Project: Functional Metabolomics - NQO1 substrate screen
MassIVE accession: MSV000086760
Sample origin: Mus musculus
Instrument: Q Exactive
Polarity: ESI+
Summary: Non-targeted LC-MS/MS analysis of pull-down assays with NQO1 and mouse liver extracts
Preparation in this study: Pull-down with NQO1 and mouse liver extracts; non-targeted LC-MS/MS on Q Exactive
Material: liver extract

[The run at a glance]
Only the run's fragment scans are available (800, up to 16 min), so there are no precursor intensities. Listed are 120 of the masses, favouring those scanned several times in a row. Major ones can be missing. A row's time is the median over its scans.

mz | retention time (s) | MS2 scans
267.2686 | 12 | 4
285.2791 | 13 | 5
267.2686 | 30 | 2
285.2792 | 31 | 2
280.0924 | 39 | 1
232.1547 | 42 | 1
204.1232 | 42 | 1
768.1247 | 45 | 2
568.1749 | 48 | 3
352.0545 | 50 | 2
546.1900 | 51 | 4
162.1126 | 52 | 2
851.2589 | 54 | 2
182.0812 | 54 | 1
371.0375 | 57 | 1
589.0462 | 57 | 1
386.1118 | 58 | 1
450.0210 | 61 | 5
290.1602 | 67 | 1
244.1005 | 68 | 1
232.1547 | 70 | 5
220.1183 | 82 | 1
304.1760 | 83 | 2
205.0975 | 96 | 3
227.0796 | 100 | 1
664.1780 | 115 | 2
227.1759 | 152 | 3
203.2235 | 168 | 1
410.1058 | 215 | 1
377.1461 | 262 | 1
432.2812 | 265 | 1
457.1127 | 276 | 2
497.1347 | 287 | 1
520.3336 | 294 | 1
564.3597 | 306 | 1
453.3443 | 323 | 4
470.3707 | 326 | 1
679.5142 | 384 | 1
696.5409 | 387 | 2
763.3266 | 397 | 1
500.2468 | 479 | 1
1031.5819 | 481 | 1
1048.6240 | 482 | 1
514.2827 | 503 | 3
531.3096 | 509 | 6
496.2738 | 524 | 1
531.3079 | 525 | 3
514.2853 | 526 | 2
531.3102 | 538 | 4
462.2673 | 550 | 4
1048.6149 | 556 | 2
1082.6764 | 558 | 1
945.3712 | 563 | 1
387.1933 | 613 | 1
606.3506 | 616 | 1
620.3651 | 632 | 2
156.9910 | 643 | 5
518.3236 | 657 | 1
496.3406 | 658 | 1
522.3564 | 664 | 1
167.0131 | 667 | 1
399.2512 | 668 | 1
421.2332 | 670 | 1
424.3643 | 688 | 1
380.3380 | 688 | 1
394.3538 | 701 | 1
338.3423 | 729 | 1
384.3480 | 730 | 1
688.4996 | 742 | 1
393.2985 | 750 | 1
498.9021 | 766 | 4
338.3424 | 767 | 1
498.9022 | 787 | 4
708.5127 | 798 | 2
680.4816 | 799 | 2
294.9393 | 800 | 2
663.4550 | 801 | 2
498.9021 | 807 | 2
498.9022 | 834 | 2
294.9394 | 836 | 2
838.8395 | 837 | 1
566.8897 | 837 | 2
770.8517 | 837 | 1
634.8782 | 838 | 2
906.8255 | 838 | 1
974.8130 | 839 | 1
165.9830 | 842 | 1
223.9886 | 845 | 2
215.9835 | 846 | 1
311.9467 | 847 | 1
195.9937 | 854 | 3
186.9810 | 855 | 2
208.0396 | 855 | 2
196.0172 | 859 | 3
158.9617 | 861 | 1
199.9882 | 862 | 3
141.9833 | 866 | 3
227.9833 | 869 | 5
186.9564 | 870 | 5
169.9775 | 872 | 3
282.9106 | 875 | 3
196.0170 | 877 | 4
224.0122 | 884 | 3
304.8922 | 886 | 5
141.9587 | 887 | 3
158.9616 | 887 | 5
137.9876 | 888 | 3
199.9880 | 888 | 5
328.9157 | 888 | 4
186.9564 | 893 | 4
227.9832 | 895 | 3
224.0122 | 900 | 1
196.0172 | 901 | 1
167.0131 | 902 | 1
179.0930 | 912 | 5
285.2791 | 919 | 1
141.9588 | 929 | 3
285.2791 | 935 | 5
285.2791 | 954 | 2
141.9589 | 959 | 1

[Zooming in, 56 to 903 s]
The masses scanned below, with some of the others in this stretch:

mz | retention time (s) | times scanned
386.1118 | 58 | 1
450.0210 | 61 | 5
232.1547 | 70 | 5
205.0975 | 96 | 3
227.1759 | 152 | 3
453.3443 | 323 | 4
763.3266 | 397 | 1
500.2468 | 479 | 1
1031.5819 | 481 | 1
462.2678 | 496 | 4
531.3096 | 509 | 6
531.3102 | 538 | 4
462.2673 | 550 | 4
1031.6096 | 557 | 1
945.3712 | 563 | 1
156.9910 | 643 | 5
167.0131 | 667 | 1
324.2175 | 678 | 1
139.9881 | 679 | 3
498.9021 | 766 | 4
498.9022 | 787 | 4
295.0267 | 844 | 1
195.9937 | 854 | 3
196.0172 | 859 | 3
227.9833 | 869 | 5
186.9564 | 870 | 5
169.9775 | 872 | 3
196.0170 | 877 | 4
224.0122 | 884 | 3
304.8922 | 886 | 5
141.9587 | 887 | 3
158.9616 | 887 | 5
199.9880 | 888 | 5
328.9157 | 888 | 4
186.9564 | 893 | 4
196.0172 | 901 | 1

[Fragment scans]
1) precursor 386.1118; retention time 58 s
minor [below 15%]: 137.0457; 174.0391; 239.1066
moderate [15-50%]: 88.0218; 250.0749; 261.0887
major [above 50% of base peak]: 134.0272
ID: [M+H]+ of C14H19N5O6S; best candidate, uncertain: NC(CCSCC1OC(n2cnc3c(O)ncnc32)C(O)C1O)C(=O)O. (p = 0.63).
Possible structures for C14H19N5O6S [M+H]+ (probability):
NC(CCSCC1OC(n2cnc3c(O)ncnc32)C(O)C1O)C(=O)O 63%
something else 37%
Assigned peaks:
261.0887: C13H13N2O4+
174.0391: C6H8NO5+
134.0272: C4H8NO2S+
88.0218: C3H6NS+

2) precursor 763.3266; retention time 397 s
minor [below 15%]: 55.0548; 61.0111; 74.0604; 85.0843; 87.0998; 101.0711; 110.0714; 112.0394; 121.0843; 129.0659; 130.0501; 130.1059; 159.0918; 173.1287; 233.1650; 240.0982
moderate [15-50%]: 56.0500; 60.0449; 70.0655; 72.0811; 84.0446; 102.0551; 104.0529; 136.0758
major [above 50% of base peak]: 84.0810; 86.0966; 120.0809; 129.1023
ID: Unassigned.

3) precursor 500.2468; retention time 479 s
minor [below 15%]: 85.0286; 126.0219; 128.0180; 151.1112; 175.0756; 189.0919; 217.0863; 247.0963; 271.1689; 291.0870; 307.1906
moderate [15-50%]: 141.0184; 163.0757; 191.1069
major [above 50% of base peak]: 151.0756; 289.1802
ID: Ion formula probably C24H38NO10+. This scan alone may not settle the call. (p = 0.70).
Assigned peaks:
307.1906: C18H27O4+
289.1802: C18H25O3+
271.1689: C18H23O2+
247.0963: C14H15O4+
217.0863: C13H13O3+
191.1069: C12H15O2+
175.0756: C11H11O2+
163.0757: C10H11O2+
151.0756: C9H11O2+
141.0184: C6H5O4+

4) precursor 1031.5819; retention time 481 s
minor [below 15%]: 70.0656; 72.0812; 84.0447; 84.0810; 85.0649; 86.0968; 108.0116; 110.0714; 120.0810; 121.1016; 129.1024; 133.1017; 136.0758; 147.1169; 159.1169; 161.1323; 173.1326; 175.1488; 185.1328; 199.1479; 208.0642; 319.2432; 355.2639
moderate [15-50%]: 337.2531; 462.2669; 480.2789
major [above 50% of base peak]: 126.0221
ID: Unassigned.

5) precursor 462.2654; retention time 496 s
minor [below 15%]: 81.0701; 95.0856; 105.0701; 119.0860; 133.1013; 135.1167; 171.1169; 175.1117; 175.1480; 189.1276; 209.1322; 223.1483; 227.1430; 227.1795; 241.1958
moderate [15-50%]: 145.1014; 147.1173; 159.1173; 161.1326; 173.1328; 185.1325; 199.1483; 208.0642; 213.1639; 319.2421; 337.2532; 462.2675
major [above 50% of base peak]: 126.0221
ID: Ion formula probably C26H40NO4S+. (p = 0.64).
Assigned peaks:
462.2675: C26H40NO4S+ (precursor)
337.2532: C24H33O+
319.2421: C24H31+
241.1958: C18H25+
227.1795: C17H23+
227.1430: C16H19O+
223.1483: C17H19+
213.1639: C16H21+
209.1322: C16H17+
208.0642: C7H14NO4S+
199.1483: C15H19+
189.1276: C13H17O+
185.1325: C14H17+
175.1480: C13H19+
175.1117: C12H15O+
173.1328: C13H17+
171.1169: C13H15+
161.1326: C12H17+
159.1173: C12H15+
147.1173: C11H15+
145.1014: C11H13+
135.1167: C10H15+
133.1013: C10H13+
126.0221: C2H8NO3S+
119.0860: C9H11+
105.0701: C8H9+
95.0856: C7H11+
81.0701: C6H9+

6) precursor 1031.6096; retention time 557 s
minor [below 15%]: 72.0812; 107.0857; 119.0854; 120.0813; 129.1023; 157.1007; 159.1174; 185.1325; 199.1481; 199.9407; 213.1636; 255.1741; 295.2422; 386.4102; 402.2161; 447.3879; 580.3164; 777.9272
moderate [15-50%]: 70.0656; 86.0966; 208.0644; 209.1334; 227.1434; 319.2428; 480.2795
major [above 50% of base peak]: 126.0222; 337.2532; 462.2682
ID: No annotation.

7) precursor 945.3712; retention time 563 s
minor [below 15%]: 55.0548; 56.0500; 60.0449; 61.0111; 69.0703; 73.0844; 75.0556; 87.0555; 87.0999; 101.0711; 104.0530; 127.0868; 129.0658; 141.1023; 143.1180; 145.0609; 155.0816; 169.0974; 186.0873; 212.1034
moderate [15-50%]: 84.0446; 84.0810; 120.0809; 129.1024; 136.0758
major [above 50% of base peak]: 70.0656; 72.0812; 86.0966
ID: Not annotated.

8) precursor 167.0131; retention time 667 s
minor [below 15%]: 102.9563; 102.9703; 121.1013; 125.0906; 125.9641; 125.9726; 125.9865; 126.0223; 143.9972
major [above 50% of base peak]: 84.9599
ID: Likely inorganic or metal-containing ion. (p = 0.80)

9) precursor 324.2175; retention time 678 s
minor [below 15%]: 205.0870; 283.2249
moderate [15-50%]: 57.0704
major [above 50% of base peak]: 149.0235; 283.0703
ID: Ion formula C18H30NO4+; adduct and structure open. (p = 1.00). Likely class: Benzene and substituted derivatives.
Assigned peaks:
149.0235: C8H5O3+
57.0704: C4H9+

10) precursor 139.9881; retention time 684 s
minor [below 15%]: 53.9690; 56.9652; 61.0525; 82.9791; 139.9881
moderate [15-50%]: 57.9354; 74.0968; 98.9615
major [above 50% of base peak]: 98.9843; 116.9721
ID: Likely inorganic or metal-containing ion. (p = 0.80)

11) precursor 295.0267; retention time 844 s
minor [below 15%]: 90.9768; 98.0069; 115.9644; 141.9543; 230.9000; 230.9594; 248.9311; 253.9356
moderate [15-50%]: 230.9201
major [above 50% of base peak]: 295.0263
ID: Likely inorganic or metal-containing ion. (p = 0.65)

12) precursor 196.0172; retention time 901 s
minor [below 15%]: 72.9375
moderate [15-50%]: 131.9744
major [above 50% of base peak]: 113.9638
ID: Likely inorganic or metal-containing ion. (p = 0.80)

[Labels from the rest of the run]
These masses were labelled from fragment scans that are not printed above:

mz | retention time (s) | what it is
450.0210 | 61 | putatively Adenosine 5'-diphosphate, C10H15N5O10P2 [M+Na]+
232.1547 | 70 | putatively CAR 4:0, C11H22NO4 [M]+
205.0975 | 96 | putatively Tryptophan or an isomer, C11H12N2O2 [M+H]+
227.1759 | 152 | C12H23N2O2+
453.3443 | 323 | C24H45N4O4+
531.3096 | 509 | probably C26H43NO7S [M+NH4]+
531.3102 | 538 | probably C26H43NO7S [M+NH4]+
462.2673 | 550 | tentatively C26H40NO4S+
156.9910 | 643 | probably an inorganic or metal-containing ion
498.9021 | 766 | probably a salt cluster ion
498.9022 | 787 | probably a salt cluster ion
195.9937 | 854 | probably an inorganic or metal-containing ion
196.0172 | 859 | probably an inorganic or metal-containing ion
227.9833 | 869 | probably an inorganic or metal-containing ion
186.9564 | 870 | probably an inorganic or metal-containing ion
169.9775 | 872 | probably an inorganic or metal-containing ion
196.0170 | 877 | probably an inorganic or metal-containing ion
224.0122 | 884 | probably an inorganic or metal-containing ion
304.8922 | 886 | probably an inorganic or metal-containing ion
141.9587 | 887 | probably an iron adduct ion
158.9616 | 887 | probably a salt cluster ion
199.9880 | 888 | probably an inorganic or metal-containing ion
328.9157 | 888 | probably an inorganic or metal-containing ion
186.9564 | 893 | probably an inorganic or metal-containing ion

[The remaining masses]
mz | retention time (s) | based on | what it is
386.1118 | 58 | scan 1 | tentatively NC(CCSCC1OC(n2cnc3c(O)ncnc32)C(O)C1O)C(=O)O, C14H19N5O6S [M+H]+
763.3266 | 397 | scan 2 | unlabelled
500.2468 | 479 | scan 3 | tentatively C24H38NO10+
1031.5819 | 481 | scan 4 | unlabelled
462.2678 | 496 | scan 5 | tentatively C26H40NO4S+
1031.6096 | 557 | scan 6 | unlabelled
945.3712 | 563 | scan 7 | unlabelled
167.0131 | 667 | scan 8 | probably an inorganic or metal-containing ion
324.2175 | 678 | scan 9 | C18H30NO4+
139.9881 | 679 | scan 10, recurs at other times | probably an inorganic or metal-containing ion (perhaps background, or a peak's tail)
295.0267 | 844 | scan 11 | probably an inorganic or metal-containing ion
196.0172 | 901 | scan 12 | probably an inorganic or metal-containing ion